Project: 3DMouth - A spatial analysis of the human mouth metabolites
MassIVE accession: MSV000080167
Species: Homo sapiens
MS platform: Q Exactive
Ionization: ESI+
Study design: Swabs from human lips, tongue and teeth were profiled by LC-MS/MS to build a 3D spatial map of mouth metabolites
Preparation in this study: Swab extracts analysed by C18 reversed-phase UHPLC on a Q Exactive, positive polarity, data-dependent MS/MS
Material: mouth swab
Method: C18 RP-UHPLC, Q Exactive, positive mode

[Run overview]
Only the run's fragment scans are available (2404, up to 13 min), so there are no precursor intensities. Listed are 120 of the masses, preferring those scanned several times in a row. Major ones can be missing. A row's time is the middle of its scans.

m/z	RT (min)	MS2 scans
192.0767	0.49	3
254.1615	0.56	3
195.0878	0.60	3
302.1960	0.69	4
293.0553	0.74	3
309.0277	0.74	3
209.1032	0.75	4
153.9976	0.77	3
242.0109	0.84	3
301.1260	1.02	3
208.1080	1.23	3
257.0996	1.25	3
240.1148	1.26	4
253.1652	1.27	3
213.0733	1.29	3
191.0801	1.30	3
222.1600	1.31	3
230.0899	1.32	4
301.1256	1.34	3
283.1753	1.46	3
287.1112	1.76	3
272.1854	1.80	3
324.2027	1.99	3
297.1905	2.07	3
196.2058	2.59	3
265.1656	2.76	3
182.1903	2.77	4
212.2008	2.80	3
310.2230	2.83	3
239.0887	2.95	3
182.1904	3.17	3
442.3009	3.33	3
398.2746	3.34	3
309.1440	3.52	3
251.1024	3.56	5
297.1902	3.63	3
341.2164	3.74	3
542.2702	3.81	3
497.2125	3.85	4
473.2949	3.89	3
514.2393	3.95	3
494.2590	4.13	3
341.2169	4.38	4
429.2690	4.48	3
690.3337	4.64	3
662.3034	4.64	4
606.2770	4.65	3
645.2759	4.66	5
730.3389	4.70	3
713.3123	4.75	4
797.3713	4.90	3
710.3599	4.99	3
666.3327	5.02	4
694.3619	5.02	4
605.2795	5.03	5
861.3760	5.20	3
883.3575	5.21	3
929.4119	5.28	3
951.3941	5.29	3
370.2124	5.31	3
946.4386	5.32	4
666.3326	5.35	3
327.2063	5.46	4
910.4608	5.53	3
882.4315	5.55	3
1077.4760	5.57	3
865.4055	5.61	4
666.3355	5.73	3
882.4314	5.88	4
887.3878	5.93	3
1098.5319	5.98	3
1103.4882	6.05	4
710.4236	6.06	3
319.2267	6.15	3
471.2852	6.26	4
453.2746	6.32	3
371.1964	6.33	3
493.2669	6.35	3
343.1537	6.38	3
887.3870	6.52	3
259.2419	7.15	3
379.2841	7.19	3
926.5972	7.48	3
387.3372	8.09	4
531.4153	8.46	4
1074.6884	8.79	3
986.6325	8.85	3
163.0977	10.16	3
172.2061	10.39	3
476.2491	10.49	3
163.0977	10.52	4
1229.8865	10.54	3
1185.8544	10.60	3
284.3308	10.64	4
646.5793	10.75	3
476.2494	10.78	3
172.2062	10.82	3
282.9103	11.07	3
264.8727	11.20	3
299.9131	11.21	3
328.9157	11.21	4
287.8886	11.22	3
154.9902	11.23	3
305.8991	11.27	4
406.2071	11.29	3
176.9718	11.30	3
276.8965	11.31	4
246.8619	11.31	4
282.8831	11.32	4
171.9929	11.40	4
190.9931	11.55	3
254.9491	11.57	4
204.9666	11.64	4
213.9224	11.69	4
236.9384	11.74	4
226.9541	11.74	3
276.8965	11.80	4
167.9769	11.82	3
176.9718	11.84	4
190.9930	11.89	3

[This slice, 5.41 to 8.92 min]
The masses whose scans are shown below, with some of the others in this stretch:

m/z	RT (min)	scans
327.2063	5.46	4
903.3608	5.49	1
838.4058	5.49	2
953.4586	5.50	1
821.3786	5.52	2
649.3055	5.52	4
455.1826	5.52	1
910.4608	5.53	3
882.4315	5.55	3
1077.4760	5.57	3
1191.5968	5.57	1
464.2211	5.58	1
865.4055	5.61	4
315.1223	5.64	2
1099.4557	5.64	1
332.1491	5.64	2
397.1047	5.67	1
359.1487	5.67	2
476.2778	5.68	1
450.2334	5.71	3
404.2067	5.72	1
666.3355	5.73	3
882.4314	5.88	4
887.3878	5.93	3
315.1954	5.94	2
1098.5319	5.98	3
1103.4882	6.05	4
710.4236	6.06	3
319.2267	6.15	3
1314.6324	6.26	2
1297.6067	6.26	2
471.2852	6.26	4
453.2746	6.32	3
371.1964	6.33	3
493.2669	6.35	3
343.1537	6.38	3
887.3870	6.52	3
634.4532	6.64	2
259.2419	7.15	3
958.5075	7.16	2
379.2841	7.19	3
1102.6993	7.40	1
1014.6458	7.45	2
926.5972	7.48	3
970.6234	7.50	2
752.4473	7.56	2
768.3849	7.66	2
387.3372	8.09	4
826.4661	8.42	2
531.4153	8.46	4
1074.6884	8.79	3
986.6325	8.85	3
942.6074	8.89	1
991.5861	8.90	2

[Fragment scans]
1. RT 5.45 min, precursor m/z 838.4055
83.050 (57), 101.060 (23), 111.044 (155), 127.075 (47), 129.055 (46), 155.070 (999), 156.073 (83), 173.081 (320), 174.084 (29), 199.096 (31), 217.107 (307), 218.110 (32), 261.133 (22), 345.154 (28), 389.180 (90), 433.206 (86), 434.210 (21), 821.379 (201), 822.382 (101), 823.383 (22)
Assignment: Ion C38H64NO19+, likely [M+NH4]+ of C38H60O19; structure open.
Fragment ions: 822.382 C37H60NO19+ (CH4 lost) | 821.379 C38H61O19+ (NH3 lost) | 433.206 C20H33O10+ | 389.180 C18H29O9+ | 217.107 C10H17O5+ | 173.081 C8H13O4+ | 129.055 C6H9O3+ | 127.075 C7H11O2+ | 111.044 C6H7O2+ | 83.050 C5H7O+

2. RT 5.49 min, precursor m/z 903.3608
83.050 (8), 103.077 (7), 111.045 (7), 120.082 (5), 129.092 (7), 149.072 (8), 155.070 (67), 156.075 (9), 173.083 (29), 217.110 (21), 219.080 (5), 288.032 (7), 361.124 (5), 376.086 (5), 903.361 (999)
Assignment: Ion C40H64KO20+, likely [M+K]+ of C40H64O20; structure open. This ion alone may not settle the call.
Fragment ions: 903.361 precursor | 149.072 C8H14K+ | 129.092 C7H13O2+ | 111.045 C6H7O2+ | 103.077 C5H11O2+ | 83.050 C5H7O+

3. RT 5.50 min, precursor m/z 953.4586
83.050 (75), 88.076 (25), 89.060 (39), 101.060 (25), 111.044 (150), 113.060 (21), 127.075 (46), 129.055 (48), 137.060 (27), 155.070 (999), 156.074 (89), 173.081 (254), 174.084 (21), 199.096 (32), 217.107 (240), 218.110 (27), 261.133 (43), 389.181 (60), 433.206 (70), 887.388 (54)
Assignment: Tentative composition C44H73O22+. This ion alone may not settle the call.
Fragment ions: 887.388 C42H63O20+ | 433.206 C20H33O10+ | 389.181 C18H29O9+ | 261.133 C12H21O6+ | 217.107 C10H17O5+ | 173.081 C8H13O4+ | 129.055 C6H9O3+ | 127.075 C7H11O2+ | 111.044 C6H7O2+ | 83.050 C5H7O+

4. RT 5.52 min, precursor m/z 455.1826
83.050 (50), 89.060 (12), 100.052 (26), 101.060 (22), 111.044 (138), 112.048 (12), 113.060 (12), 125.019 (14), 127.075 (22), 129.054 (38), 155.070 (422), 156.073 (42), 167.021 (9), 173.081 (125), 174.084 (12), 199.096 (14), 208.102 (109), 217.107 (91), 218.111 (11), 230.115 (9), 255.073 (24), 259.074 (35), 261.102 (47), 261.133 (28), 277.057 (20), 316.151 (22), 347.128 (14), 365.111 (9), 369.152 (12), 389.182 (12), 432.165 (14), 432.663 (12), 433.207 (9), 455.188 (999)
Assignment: Tentative formulas, best first: C24H27N2O7+, score 0.15. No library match.

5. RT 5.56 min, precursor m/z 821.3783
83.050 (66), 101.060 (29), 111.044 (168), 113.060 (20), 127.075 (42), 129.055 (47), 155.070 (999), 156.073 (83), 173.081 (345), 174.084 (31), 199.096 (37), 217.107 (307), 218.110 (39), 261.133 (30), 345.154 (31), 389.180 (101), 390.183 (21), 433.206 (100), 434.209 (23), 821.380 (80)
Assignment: Comes out with scan 1, and together they fit one molecule, C38H60O19, as [M+NH4]+ there and [M+H]+ here. The ion is then C38H61O19+.
Possible structures for C38H60O19 [M+H]+ (probability): O=C1CCCCC(=O)OCCOCCOC(=O)CCCCC(=O)OCCOC(=O)CCCCC(=O)OCCOCCOC(=O)CCCCC(=O)OCCOCCO1 (in silico) (18%) | something else (82%)
Fragment ions: 821.380 precursor | 433.206 C20H33O10+ | 389.180 C18H29O9+ | 217.107 C10H17O5+ | 173.081 C8H13O4+ | 129.055 C6H9O3+ | 127.075 C7H11O2+ | 111.044 C6H7O2+ | 83.050 C5H7O+

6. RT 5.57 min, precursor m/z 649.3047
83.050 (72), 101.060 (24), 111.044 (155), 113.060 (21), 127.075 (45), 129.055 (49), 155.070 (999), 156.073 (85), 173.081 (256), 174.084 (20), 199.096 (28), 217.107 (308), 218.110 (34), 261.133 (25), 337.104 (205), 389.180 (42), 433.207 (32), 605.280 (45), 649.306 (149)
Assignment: Tentative composition C30H49O15+.
Possible structures for C30H48O15 [M+H]+ (probability): O=C1CCCCC(=O)OCCOCCOC(=O)CCCCC(=O)OCCOCCOC(=O)CCCCC(=O)OCCOCCO1 (in silico) (22%) | something else (78%)
Fragment ions: 649.306 precursor | 605.280 C28H45O14+ (C2H4O lost) | 389.180 C18H29O9+ | 217.107 C10H17O5+ | 173.081 C8H13O4+ | 129.055 C6H9O3+ | 127.075 C7H11O2+ | 111.044 C6H7O2+ | 83.050 C5H7O+

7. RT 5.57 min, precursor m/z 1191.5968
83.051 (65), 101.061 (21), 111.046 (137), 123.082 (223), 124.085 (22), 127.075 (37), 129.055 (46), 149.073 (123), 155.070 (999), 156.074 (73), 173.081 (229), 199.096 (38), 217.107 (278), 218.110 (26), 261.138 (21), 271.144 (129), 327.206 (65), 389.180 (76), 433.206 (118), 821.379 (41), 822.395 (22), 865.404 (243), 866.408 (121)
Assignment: Low-mass fragments fit 123.082 C8H11O+, 111.046 C6H7O2+, 83.051 C5H7O+. No formula scored well. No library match.

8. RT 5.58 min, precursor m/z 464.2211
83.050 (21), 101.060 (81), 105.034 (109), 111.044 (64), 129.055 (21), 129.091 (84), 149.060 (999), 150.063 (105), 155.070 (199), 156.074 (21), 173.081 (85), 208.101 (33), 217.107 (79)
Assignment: Tentative formulas, best first: C23H34N3O5S+, score 0.14. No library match.

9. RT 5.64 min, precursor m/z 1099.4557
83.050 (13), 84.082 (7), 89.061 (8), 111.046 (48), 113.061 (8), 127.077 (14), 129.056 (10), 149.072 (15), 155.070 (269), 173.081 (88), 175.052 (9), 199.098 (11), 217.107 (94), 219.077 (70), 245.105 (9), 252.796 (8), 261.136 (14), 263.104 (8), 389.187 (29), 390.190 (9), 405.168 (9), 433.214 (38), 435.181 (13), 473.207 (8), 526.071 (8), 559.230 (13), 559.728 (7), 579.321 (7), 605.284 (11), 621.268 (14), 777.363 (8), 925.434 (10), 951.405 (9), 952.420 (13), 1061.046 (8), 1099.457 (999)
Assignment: Low-mass fragments fit 127.077 C7H11O2+, 111.046 C6H7O2+. No formula scored well. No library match.

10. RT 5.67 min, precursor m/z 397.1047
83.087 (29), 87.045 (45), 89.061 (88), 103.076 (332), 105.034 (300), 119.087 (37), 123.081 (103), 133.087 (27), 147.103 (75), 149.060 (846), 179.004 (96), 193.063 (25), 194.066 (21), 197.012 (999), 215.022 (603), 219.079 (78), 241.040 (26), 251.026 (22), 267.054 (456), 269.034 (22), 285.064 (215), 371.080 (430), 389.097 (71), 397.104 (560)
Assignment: Tentative composition C20H22KO6+. Much of the strong signal is not assigned to this ion.

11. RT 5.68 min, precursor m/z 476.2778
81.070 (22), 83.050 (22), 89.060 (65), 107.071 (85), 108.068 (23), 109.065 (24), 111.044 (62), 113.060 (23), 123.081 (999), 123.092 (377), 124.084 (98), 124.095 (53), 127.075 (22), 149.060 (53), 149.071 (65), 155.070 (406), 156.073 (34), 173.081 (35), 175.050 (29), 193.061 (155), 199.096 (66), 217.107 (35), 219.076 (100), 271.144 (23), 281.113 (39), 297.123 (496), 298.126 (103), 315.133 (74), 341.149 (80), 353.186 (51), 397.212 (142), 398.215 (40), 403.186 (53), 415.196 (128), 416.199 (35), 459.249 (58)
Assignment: Low-mass fragments fit 107.071 C4H11O3+, 89.060 C4H9O2+. No formula scored well. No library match.

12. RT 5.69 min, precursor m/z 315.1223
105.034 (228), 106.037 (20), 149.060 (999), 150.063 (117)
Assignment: Likely Diethylene glycol dibenzoate, O=C(OCCOCCOC(=O)c1ccccc1)c1ccccc1 (C18H18O5, [M+H]+).
Possible structures for C18H18O5 [M+H]+ (probability): Diethylene glycol dibenzoate, O=C(OCCOCCOC(=O)c1ccccc1)c1ccccc1 (84%) | something else (16%)
Fragment ions: 149.060 C9H9O2+ (C9H10O3 lost) | 105.034 C7H5O+ benzoyl

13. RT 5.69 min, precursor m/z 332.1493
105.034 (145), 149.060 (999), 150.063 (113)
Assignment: Appears at about the same time as scan 12, and the two masses fit one molecule, C18H18O5, as [M+H]+ there and [M+NH4]+ here. Likely Diethylene glycol dibenzoate, O=C(OCCOCCOC(=O)c1ccccc1)c1ccccc1 (C18H18O5, [M+NH4]+).
Possible structures for C18H18O5 [M+NH4]+ (probability): Diethylene glycol dibenzoate, O=C(OCCOCCOC(=O)c1ccccc1)c1ccccc1 (76%) | something else (24%)
Fragment ions: 149.060 C9H9O2+ (C9H13NO3 lost) | 105.034 C7H5O+ benzoyl

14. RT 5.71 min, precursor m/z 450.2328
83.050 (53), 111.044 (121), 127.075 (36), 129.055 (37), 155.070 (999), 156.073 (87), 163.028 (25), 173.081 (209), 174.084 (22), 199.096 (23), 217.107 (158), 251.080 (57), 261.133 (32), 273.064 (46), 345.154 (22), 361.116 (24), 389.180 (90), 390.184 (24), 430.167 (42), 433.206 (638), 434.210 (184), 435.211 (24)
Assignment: Likely 1,4,7,14,17,20-hexaoxacyclohexacosane-8,13,21,26-tetrone, O=C1CCCCC(=O)OCCOCCOC(=O)CCCCC(=O)OCCOCCO1 (C20H32O10, [M+NH4]+).
Possible structures for C20H32O10 [M+NH4]+ (probability): 1,4,7,14,17,20-hexaoxacyclohexacosane-8,13,21,26-tetrone, O=C1CCCCC(=O)OCCOCCOC(=O)CCCCC(=O)OCCOCCO1 (74%) | something else (26%)
Fragment ions: 433.206 C20H33O10+ (NH3 lost) | 389.180 C18H29O9+ (C2H7NO lost) | 217.107 C10H17O5+ | 173.081 C8H13O4+ | 111.044 C6H7O2+ | 83.050 C5H7O+

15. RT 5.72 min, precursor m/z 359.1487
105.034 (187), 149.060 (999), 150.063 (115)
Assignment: Likely Triethylene glycol dibenzoate, O=C(OCCOCCOCCOC(=O)c1ccccc1)c1ccccc1 (C20H22O6, [M+H]+).
Possible structures for C20H22O6 [M+H]+ (probability): Triethylene glycol dibenzoate, O=C(OCCOCCOCCOC(=O)c1ccccc1)c1ccccc1 (89%) | something else (11%)
Fragment ions: 149.060 C9H9O2+ | 105.034 C7H5O+ benzoyl

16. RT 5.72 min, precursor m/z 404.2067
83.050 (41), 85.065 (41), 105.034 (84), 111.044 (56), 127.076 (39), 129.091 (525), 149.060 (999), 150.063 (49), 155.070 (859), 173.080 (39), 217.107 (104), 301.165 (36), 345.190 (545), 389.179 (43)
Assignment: Ion C22H30NO6+, likely [M+NH4]+ of C22H26O6; structure open.
Possible structures for C22H26O6 [M+NH4]+ (probability): O=C(OCCOCCCCOCCOC(=O)c1ccccc1)c1ccccc1 (in silico) (14%) | something else (86%)
Fragment ions: 217.107 C10H17O5+ (C12H13NO lost) | 149.060 C9H9O2+ | 129.091 C7H13O2+ | 111.044 C6H7O2+ | 105.034 C7H5O+ | 85.065 C5H9O+ | 83.050 C5H7O+

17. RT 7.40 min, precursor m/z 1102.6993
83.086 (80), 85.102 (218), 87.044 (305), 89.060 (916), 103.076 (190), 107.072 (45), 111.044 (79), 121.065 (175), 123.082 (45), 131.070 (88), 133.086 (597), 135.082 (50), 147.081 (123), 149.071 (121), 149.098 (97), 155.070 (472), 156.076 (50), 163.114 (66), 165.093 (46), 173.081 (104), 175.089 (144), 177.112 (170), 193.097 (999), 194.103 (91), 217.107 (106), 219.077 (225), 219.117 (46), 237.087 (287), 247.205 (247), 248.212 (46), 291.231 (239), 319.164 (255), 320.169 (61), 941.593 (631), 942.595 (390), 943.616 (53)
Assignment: Low-mass fragments fit 149.098 C10H13O+, 89.060 C4H9O2+, 87.044 C4H7O2+, 85.102 C6H13+, 83.086 C6H11+. No formula scored well. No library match.

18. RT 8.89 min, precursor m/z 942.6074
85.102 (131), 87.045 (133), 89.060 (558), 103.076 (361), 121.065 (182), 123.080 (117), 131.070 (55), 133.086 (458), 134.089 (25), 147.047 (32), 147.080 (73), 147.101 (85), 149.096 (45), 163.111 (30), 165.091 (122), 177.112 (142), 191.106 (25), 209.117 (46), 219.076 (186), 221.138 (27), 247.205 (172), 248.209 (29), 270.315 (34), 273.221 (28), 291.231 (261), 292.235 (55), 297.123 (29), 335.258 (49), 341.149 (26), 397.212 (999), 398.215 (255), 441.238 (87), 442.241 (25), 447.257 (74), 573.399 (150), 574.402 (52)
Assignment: Low-mass fragments fit 89.060 C4H9O2+, 87.045 C4H7O2+, 85.102 C6H13+. No formula scored well. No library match.

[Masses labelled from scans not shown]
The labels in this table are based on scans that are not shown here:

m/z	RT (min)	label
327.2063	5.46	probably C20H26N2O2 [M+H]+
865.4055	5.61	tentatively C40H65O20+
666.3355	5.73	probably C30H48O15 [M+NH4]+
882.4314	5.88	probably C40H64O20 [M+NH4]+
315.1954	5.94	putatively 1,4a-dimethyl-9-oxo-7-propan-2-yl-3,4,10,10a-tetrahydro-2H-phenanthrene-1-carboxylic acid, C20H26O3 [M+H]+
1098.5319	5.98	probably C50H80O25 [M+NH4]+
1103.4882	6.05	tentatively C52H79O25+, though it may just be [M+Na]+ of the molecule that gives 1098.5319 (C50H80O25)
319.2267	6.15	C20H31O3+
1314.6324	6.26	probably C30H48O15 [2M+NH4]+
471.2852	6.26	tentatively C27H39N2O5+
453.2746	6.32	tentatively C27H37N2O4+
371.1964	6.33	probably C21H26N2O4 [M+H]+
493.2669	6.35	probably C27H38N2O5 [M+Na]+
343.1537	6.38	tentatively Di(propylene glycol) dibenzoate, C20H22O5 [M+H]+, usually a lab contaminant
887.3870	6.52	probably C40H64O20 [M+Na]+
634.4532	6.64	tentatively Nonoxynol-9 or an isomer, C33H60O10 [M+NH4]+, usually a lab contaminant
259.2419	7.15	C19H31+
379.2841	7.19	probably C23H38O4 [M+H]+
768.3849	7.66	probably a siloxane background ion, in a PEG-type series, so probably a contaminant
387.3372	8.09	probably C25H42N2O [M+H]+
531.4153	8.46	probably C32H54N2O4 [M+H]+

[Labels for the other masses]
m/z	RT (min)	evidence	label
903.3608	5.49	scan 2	probably C40H64O20 [M+K]+
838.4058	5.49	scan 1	probably C38H60O19 [M+NH4]+
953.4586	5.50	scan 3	tentatively C44H73O22+
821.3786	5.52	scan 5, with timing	probably [M+H]+ of the molecule that gives 838.4058 (C38H60O19)
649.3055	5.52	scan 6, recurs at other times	tentatively C30H49O15+ (perhaps background, or a peak's tail)
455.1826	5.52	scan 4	unlabelled
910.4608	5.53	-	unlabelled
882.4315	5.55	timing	probably [M+NH4]+ of the molecule that gives 903.3608 (C40H64O20)
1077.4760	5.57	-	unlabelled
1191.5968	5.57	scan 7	unlabelled
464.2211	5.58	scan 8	unlabelled
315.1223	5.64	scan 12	likely Diethylene glycol dibenzoate, C18H18O5 [M+H]+, usually a lab contaminant
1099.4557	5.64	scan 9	unlabelled
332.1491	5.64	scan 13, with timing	probably [M+NH4]+ of the molecule that gives 315.1223 (likely Diethylene glycol dibenzoate), usually a lab contaminant
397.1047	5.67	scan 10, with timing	probably [M+K]+ of the molecule that gives 359.1487 (likely Triethylene glycol dibenzoate), usually a lab contaminant
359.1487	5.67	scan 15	likely Triethylene glycol dibenzoate, C20H22O6 [M+H]+, usually a lab contaminant
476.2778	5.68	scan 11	unlabelled
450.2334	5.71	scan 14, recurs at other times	likely 1,4,7,14,17,20-hexaoxacyclohexacosane-8,13,21,26-tetrone, C20H32O10 [M+NH4]+, usually a lab contaminant (perhaps background, or a peak's tail)
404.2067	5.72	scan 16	probably C22H26O6 [M+NH4]+
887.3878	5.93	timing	probably [M+Na]+ of the molecule that gives 882.4314 (C40H64O20)
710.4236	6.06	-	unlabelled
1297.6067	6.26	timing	probably [2M+H]+ of the molecule that gives 1314.6324 (C30H48O15)
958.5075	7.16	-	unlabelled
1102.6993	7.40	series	likely an ethoxylated polymer, in a series with steps of C2H4O
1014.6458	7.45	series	likely an ethoxylated polymer, in a series with steps of C2H4O
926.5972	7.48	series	likely an ethoxylated polymer, in a series with steps of C2H4O
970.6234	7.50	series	likely an ethoxylated polymer, in a series with steps of C2H4O
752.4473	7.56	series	likely an ethoxylated polymer, in a series with steps of C2H4O
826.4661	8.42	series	likely an ethoxylated polymer, in a series with steps of C2H4O
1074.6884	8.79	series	likely an ethoxylated polymer, in a series with steps of C2H4O
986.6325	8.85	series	likely an ethoxylated polymer, in a series with steps of C2H4O
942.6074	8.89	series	likely an ethoxylated polymer, in a series with steps of C2H4O
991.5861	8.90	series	likely an ethoxylated polymer, in a series with steps of C2H4O

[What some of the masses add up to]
- At 5.49 min, 2 masses probably come from one molecule, C40H64O20: 903.3608 [M+K]+ and 882.4315 [M+NH4]+.
- At 5.49 min, 2 masses probably come from one molecule, C38H60O19: 838.4058 [M+NH4]+ and 821.3786 [M+H]+.
- At 5.64 min, 2 masses probably come from one molecule, likely Diethylene glycol dibenzoate (C18H18O5), usually a lab contaminant: 315.1223 [M+H]+ and 332.1491 [M+NH4]+.
- At 5.67 min, 2 masses probably come from one molecule, likely Triethylene glycol dibenzoate (C20H22O6), usually a lab contaminant: 359.1487 [M+H]+ and 397.1047 [M+K]+.
- At 5.88 min, 2 masses probably come from one molecule, C40H64O20: 882.4314 [M+NH4]+ and 887.3878 [M+Na]+.
- At 6.26 min, 2 masses probably come from one molecule, C30H48O15: 1314.6324 [2M+NH4]+ and 1297.6067 [2M+H]+.